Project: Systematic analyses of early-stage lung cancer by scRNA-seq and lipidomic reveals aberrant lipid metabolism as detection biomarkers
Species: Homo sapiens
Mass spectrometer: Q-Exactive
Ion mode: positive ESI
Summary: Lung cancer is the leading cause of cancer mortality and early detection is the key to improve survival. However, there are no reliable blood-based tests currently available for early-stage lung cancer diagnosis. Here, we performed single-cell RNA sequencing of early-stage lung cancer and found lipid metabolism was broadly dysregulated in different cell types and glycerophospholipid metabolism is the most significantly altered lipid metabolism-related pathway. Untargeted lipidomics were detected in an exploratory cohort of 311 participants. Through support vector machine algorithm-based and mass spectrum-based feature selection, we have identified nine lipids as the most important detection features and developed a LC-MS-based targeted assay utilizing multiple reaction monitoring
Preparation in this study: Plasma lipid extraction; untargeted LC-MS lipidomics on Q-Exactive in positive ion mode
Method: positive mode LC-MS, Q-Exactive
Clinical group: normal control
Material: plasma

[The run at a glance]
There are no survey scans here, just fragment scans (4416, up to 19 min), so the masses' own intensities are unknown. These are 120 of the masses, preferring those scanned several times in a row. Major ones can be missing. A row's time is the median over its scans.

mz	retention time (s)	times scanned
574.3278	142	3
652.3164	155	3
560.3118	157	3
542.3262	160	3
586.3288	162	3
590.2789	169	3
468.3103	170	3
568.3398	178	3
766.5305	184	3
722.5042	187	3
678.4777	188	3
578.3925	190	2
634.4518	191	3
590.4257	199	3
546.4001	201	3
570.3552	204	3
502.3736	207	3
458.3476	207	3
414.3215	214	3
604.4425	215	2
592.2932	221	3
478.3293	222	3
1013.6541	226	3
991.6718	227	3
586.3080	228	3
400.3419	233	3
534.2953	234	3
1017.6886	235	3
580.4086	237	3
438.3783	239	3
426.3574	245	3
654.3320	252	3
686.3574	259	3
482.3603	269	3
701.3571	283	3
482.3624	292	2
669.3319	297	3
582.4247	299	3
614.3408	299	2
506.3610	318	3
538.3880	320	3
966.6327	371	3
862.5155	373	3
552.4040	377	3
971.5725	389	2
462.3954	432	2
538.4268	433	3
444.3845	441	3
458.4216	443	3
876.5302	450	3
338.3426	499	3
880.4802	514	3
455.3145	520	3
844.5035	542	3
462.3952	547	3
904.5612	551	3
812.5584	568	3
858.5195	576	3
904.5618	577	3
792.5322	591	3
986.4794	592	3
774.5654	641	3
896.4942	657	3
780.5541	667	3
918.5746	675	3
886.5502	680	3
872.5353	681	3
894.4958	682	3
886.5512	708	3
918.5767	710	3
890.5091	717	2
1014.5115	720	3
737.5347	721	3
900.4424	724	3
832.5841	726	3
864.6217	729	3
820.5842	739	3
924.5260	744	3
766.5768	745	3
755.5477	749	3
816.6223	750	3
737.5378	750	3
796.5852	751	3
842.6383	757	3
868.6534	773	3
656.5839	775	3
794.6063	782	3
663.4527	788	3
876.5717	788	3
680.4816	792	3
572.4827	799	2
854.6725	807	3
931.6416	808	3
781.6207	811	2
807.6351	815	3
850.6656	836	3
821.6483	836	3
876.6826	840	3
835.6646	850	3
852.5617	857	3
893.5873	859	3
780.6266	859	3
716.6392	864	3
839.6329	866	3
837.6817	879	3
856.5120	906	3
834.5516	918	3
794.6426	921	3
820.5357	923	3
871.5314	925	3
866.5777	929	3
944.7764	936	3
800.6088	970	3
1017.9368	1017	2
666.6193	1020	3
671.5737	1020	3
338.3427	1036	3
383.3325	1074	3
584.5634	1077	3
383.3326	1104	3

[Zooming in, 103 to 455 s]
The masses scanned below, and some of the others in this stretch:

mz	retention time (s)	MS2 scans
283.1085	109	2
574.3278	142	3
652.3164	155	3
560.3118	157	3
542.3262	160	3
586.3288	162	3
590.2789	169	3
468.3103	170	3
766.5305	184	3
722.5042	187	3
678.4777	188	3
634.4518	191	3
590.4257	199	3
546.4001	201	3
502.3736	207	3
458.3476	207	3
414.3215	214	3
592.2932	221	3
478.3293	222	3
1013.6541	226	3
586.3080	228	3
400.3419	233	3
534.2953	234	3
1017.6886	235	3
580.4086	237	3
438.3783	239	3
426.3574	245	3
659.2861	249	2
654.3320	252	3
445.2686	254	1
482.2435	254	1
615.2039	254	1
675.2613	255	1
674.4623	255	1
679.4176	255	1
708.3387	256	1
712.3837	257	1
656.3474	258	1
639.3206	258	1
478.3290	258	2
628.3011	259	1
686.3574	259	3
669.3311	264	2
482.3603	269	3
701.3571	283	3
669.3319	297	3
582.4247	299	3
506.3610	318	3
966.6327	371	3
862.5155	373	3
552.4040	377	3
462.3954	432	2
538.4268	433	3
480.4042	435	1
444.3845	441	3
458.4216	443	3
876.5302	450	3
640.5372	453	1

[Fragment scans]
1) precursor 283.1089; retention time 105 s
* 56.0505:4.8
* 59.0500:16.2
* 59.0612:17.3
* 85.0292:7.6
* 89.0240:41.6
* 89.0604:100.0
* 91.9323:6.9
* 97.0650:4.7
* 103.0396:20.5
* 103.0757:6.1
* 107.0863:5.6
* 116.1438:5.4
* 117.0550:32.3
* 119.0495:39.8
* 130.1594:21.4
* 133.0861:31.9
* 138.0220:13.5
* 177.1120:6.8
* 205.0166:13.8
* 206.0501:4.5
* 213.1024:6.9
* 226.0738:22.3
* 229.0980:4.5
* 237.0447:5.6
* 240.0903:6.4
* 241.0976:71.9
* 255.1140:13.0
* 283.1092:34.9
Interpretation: Tentative composition C16H15N2O3+. This ion alone may not settle the call.
Annotated peaks:
- 283.1092: precursor
- 255.1140: C15H15N2O2+ (loss of CO)
- 241.0976: C14H13N2O2+ (loss of C2H2O)
- 229.0980: C13H13N2O2+ (loss of C3H2O)
- 213.1024: C13H13N2O+ (loss of C3H2O2)
- 119.0495: C8H7O+
- 117.0550: C5H9O3+
- 107.0863: C8H11+
- 103.0396: C4H7O3+
- 97.0650: C6H9O+
- 89.0240: C3H5O3+
- 85.0292: C4H5O2+
- 59.0612: C2H7N2+
- 59.0500: C3H7O+
- 56.0505: C3H6N+

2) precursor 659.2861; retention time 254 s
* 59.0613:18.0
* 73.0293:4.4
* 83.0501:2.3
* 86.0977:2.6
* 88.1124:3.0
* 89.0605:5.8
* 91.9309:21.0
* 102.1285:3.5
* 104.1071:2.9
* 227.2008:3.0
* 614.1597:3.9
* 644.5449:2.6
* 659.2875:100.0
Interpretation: Small ions: 104.1071 C5H14NO+, 102.1285 C6H16N+, 89.0605 C4H9O2+, 88.1124 C5H14N+, 86.0977 C5H12N+, 73.0293 C3H5O2+, 59.0613 C2H7N2+. No confident formula. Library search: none.

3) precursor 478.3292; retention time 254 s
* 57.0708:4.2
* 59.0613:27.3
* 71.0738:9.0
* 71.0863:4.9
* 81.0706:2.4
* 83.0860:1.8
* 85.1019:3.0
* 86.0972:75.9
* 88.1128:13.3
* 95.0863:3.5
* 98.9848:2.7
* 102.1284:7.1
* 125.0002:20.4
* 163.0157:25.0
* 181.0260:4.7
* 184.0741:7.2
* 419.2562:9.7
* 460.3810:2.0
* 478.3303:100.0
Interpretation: Probably LPC 16:0, C24H50NO7P, as [M+H-H2O]+.
Annotated peaks:
- 478.3303: precursor
- 419.2562: C21H40O6P+ (loss of C3H9N)
- 184.0741: C5H15NO4P+
- 181.0260: C5H10O5P+
- 163.0157: C5H8O4P+
- 125.0002: C2H6O4P+
- 102.1284: C6H16N+
- 95.0863: C7H11+
- 88.1128: C5H14N+
- 86.0972: C5H12N+
- 71.0863: C5H11+
- 57.0708: C4H9+

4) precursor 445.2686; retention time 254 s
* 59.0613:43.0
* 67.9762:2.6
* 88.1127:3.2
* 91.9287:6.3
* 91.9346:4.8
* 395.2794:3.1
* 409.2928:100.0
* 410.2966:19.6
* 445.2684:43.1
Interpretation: Mass differences fit HCl to 409.2928. Small ions: 59.0613 C2H7N2+. No confident formula. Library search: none.

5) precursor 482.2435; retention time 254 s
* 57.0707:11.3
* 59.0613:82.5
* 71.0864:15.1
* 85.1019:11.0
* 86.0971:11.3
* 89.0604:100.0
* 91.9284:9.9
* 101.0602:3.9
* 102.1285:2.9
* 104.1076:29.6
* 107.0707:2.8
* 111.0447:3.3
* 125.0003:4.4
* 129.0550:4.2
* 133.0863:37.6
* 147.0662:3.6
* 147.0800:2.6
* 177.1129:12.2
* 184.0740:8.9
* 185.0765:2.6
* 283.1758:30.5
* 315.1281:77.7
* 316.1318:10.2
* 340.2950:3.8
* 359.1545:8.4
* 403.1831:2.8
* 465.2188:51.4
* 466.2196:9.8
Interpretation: Tentative composition C23H42Cl2NO5+.
Annotated peaks:
- 465.2188: C23H39Cl2O5+ (loss of NH3)
- 129.0550: C6H9O3+
- 125.0003: C3H6ClO3+
- 85.1019: C6H13+
- 71.0864: C5H11+
- 57.0707: C4H9+

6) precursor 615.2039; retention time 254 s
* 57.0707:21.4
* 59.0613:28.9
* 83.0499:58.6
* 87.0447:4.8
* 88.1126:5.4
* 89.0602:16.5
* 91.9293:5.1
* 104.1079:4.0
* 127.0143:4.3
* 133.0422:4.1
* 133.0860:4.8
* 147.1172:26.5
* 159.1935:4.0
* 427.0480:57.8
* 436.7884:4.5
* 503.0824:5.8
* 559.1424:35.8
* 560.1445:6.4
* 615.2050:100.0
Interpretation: Mass differences fit C4H8 to 559.1424. Small ions: 104.1079 C5H14NO+, 89.0602 C4H9O2+, 88.1126 C5H14N+, 87.0447 C4H7O2+, 59.0613 C2H7N2+, 57.0707 C4H9+. No confident formula. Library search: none.

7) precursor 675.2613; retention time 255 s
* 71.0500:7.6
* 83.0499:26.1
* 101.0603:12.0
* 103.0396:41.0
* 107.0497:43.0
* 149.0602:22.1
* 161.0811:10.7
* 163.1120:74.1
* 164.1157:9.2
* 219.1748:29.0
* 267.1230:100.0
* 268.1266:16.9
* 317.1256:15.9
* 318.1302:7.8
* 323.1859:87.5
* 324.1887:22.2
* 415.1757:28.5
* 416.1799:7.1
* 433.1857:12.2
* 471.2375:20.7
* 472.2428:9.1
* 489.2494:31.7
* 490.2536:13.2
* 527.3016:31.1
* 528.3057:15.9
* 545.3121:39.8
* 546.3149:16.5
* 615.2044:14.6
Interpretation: Tentative composition C33H50KO8P2+. This ion alone may not settle the call.
Annotated peaks:
- 615.2044: C30H42KO7P2+ (loss of C3H8O)
- 323.1859: C18H27O5+
- 267.1230: C14H19O5+
- 219.1748: C15H23O+
- 163.1120: C11H15O+
- 161.0811: C7H13O4+
- 149.0602: C9H9O2+
- 107.0497: C7H7O+
- 103.0396: C4H7O3+
- 101.0603: C5H9O2+
- 83.0499: C5H7O+
- 71.0500: C4H7O+

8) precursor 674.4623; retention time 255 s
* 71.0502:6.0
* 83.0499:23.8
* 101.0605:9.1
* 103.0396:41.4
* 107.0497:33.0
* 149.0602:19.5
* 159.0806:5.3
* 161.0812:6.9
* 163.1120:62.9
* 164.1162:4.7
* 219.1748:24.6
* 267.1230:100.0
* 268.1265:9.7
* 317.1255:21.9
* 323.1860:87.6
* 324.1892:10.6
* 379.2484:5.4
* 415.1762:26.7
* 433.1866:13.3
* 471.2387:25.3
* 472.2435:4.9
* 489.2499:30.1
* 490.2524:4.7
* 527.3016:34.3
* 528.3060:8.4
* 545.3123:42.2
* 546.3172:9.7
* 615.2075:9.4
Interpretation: Likely CC(C)(C)c1cc(CCC(=O)OCC(CO)(CO)COC(=O)CCc2cc(C(C)(C)C)c(O)c(C(C)(C)C)c2)cc(C(C)(C)C)c1O (C39H60O8, [M+NH4]+).
Annotated peaks:
- 545.3123: C31H45O8+
- 489.2499: C27H37O8+
- 433.1866: C23H29O8+
- 379.2484: C22H35O5+
- 323.1860: C18H27O5+
- 317.1255: C14H21O8+
- 267.1230: C14H19O5+
- 219.1748: C15H23O+ (piece *Cc1cc(C(C)(C)C)c(O)c(C(C)(C)C)c1)
- 163.1120: C11H15O+
- 161.0812: C7H13O4+
- 159.0806: C11H11O+
- 149.0602: C9H9O2+
- 107.0497: C7H7O+ hydroxybenzyl
- 103.0396: C4H7O3+
- 101.0605: C5H9O2+
- 83.0499: C5H7O+
- 71.0502: C4H7O+
Chance of each structure for C39H60O8 [M+NH4]+:
- CC(C)(C)c1cc(CCC(=O)OCC(CO)(CO)COC(=O)CCc2cc(C(C)(C)C)c(O)c(C(C)(C)C)c2)cc(C(C)(C)C)c1O (75%)
- something else (25%)

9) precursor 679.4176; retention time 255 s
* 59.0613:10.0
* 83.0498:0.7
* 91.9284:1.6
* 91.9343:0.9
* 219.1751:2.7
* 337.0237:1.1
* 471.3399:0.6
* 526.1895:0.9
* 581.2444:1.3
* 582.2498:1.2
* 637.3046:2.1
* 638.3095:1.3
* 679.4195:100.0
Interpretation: Appears at about the same time as scan 8, and together they fit one molecule, C39H60O8, as [M+NH4]+ there and [M+Na]+ here. The ion is then C39H60NaO8+.

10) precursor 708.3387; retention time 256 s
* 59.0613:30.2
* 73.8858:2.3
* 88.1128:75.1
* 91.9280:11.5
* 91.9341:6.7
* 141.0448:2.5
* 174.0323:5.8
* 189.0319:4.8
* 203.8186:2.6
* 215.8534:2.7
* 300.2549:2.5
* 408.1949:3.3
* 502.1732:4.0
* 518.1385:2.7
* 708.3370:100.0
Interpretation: Tentative composition C34H57NNaO9P2+. This ion alone may not settle the call.
Annotated peaks:
- 708.3370: precursor
- 502.1732: C20H35NNaO8P2+
- 88.1128: C5H14N+

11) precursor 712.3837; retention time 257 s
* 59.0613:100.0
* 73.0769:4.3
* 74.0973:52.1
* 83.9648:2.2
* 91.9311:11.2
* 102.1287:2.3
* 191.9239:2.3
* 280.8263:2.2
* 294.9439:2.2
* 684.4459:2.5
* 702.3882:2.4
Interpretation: Small ions: 74.0973 C4H12N+, 59.0613 C2H7N2+. No confident formula. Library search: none.

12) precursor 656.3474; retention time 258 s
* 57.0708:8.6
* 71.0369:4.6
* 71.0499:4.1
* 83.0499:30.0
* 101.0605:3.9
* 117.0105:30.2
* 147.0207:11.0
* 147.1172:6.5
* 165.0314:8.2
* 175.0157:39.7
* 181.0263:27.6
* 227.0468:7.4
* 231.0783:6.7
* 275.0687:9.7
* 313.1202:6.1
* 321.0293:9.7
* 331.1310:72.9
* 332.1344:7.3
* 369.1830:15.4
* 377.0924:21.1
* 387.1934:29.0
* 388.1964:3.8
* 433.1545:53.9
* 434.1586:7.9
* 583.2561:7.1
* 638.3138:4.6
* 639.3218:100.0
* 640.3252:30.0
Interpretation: Mass differences fit NH3 to 639.3218. Small ions: 57.0708 C4H9+. No confident formula. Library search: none.

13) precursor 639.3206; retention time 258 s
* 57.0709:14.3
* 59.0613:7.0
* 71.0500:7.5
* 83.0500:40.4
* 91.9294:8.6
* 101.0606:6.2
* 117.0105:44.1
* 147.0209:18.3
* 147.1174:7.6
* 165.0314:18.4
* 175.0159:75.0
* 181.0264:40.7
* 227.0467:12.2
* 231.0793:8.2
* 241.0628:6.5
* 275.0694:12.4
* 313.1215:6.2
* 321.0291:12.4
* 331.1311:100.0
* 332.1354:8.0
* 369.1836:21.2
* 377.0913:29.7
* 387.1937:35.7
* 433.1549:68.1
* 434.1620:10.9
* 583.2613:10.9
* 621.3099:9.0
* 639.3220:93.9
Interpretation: Mass differences fit C4H8 to 583.2613. Small ions: 59.0613 C2H7N2+, 57.0709 C4H9+. No confident formula. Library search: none.

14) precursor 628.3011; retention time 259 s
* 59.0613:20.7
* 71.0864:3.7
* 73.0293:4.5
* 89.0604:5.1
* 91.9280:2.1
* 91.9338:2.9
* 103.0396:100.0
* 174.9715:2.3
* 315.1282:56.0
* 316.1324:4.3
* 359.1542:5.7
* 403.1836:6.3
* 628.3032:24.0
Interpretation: Small ions: 103.0396 C4H7O3+, 89.0604 C4H9O2+, 59.0613 C2H7N2+. Tentative formulas, best first: C24H46N5O14+ 0.15. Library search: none.

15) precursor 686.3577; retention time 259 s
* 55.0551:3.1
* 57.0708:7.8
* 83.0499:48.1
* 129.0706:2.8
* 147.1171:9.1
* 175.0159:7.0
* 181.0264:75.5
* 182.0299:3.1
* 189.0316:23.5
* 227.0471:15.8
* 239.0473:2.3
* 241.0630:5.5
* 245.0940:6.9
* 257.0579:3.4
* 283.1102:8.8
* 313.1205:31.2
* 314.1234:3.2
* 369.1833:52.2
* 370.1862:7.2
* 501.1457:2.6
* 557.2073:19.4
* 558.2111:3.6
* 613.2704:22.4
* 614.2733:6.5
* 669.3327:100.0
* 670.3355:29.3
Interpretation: C34H58NO9P2+; most likely C34H54O9P2 as [M+NH4]+. No structure assigned.
Annotated peaks:
- 669.3327: C34H55O9P2+ (loss of NH3)
- 613.2704: C30H47O9P2+ (loss of C4H11N)
- 557.2073: C26H39O9P2+
- 369.1833: C19H30O5P+
- 313.1205: C15H22O5P+
- 283.1102: C14H20O4P+
- 245.0940: C11H18O4P+
- 241.0630: C11H14O4P+
- 227.0471: C10H12O4P+
- 189.0316: C7H10O4P+
- 181.0264: C5H10O5P+
- 175.0159: C6H8O4P+
- 147.1171: C11H15+
- 83.0499: C5H7O+
- 57.0708: C4H9+

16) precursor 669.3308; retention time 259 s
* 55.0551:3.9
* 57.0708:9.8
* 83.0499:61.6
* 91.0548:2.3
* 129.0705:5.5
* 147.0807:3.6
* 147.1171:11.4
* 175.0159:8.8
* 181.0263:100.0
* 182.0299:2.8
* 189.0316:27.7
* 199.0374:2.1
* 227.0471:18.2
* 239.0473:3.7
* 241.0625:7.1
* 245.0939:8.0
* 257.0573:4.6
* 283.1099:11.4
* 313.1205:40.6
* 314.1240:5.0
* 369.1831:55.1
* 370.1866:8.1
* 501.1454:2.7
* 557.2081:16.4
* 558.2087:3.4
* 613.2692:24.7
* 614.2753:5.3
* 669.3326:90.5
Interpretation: Comes out with scan 15, and the two masses fit one molecule, C34H54O9P2, as [M+NH4]+ there and [M+H]+ here. So this ion is probably C34H55O9P2+.
Annotated peaks:
- 669.3326: precursor
- 613.2692: C30H47O9P2+ (loss of C4H8)
- 557.2081: C26H39O9P2+
- 369.1831: C19H30O5P+
- 313.1205: C15H22O5P+
- 283.1099: C14H20O4P+
- 257.0573: C11H14O5P+
- 245.0939: C11H18O4P+
- 241.0625: C11H14O4P+
- 227.0471: C10H12O4P+
- 189.0316: C7H10O4P+
- 181.0263: C5H10O5P+
- 175.0159: C6H8O4P+
- 147.1171: C11H15+
- 129.0705: C10H9+
- 83.0499: C5H7O+
- 57.0708: C4H9+
Chance of each structure for C34H54O9P2 [M+H]+:
- COP(=O)(OCC1(CO)COP(=O)(Oc2ccc(C(C)(C)C)cc2C(C)(C)C)OC1)Oc1ccc(C(C)(C)C)cc1C(C)(C)C (in silico) (19%)
- something else (81%)

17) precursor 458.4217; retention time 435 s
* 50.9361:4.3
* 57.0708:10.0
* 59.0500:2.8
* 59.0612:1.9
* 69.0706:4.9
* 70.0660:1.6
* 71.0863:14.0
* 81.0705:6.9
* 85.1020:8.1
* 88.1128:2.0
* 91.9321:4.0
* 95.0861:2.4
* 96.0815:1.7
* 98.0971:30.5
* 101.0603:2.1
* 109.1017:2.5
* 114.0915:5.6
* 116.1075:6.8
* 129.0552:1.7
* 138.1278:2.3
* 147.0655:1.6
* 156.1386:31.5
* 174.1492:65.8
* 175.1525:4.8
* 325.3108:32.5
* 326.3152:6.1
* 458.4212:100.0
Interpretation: Ion formula C27H56NO4+; adduct and structure open.
Annotated peaks:
- 458.4212: precursor
- 325.3108: C21H41O2+
- 174.1492: C9H20NO2+
- 156.1386: C9H18NO+
- 116.1075: C6H14NO+
- 114.0915: C6H12NO+
- 98.0971: C6H12N+
- 85.1020: C6H13+
- 81.0705: C6H9+
- 71.0863: C5H11+
- 69.0706: C5H9+
- 59.0500: C3H7O+
- 57.0708: C4H9+

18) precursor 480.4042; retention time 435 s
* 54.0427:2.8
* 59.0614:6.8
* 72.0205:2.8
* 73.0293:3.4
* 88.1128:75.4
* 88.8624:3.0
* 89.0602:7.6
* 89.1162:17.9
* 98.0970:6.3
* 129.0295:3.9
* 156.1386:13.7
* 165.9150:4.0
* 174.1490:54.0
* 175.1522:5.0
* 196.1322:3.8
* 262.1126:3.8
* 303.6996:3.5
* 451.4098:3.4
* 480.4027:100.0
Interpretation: Ion formula C27H55NNaO4+; adduct and structure open. This ion alone may not settle the call.
Annotated peaks:
- 480.4027: precursor
- 196.1322: C9H19NNaO2+
- 174.1490: C9H20NO2+
- 156.1386: C9H18NO+
- 98.0970: C6H12N+
- 88.1128: C5H14N+
- 73.0293: C3H5O2+

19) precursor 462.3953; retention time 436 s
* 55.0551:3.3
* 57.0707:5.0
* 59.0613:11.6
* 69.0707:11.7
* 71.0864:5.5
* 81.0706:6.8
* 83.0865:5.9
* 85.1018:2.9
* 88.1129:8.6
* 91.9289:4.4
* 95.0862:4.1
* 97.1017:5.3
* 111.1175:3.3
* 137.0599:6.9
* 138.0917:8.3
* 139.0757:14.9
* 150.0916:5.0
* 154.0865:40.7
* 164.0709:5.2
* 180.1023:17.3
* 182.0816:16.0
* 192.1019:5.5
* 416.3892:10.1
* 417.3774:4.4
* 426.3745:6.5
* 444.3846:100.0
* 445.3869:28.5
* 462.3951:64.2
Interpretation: Ion formula C29H52NO3+; adduct and structure open.
Annotated peaks:
- 462.3951: precursor
- 444.3846: C29H50NO2+ (loss of H2O)
- 426.3745: C29H48NO+ (loss of 2 H2O)
- 417.3774: C28H49O2+ (loss of CH3NO)
- 416.3892: C28H50NO+ (loss of CH2O2)
- 192.1019: C11H14NO2+
- 182.0816: C9H12NO3+
- 180.1023: C10H14NO2+
- 164.0709: C9H10NO2+
- 154.0865: C8H12NO2+
- 150.0916: C9H12NO+
- 139.0757: C8H11O2+
- 138.0917: C8H12NO+
- 137.0599: C8H9O2+
- 97.1017: C7H13+
- 95.0862: C7H11+
- 88.1129: C5H14N+
- 83.0865: C6H11+
- 81.0706: C6H9+
- 71.0864: C5H11+
- 69.0707: C5H9+
- 57.0707: C4H9+

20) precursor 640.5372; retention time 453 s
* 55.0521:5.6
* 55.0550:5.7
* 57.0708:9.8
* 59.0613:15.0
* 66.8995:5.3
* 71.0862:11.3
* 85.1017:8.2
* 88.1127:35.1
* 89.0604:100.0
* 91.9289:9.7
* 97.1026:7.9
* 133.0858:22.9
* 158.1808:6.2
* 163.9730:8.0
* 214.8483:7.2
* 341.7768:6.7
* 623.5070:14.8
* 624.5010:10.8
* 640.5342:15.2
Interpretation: Ion formula C34H74NO9+; adduct and structure open.
Annotated peaks:
- 640.5342: precursor
- 623.5070: C34H71O9+ (loss of NH3)
- 97.1026: C7H13+
- 85.1017: C6H13+
- 71.0862: C5H11+
- 57.0708: C4H9+
- 55.0550: C4H7+

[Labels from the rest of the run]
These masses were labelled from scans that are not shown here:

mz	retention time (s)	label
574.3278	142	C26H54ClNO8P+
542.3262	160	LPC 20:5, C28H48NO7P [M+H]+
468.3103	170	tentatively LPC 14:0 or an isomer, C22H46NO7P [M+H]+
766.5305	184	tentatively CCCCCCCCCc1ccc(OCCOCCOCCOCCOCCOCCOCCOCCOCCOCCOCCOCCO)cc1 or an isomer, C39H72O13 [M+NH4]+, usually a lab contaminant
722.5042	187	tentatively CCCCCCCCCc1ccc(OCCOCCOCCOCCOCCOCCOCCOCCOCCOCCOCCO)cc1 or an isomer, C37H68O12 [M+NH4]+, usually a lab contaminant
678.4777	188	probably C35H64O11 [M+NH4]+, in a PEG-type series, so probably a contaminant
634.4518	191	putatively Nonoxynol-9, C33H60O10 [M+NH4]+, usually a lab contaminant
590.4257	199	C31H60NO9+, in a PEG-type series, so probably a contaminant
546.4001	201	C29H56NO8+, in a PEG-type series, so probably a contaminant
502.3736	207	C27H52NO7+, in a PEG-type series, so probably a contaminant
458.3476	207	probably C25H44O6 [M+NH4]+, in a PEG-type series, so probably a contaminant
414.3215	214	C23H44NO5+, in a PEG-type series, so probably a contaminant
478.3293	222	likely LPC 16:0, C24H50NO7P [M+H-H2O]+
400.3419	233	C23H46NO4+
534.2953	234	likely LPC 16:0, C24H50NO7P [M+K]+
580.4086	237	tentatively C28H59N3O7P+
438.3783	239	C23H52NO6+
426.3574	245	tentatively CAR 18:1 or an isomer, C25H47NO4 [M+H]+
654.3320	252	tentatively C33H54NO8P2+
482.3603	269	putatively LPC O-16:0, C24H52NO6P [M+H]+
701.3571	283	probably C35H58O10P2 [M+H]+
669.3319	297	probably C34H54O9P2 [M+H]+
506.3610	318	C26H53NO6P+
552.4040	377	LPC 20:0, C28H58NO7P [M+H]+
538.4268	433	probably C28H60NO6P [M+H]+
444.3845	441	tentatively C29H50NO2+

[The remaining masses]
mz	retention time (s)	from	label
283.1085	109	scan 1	tentatively C16H15N2O3+
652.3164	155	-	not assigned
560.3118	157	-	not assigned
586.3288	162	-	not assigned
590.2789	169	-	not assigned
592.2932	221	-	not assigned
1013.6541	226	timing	probably [2M+Na]+ of the molecule that gives 478.3293 (likely LPC 16:0)
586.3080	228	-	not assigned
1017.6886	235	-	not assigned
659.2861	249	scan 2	not assigned
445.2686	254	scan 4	not assigned
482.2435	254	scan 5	tentatively C23H42Cl2NO5+
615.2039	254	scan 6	not assigned
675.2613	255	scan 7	tentatively C33H50KO8P2+
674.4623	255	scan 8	likely CC(C)(C)c1cc(CCC(=O)OCC(CO)(CO)COC(=O)CCc2cc(C(C)(C)C)c(O)c(C(C)(C)C)c2)cc(C(C)(C)C)c1O, C39H60O8 [M+NH4]+, usually a lab contaminant
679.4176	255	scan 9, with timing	probably [M+Na]+ of the molecule that gives 674.4623 (C39H60O8), usually a lab contaminant
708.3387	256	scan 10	tentatively C34H57NNaO9P2+
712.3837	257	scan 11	not assigned
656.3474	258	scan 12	not assigned
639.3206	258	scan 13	not assigned
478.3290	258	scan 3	likely LPC 16:0, C24H50NO7P [M+H-H2O]+
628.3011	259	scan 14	not assigned
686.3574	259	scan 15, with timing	probably [M+NH4]+ of the molecule that gives 669.3311 (C34H54O9P2)
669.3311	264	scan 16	probably C34H54O9P2 [M+H]+
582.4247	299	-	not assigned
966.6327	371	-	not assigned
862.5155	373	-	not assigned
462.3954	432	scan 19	C29H52NO3+
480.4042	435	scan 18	probably C27H55NNaO4+
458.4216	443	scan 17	C27H56NO4+
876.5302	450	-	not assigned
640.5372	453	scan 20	C34H74NO9+

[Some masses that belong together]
- At 222 s, 2 masses probably come from one molecule, likely LPC 16:0 (C24H50NO7P): 478.3293 [M+H-H2O]+ and 1013.6541 [2M+Na]+.
- At 255 s, 2 masses probably come from one molecule, likely CC(C)(C)c1cc(CCC(=O)OCC(CO)(CO)COC(=O)CCc2cc(C(C)(C)C)c(O)c(C(C)(C)C)c2)cc(C(C)(C)C)c1O (C39H60O8), usually a lab contaminant: 674.4623 [M+NH4]+ and 679.4176 [M+Na]+.
- At 264 s, 2 masses probably come from one molecule, C34H54O9P2: 669.3311 [M+H]+ and 686.3574 [M+NH4]+.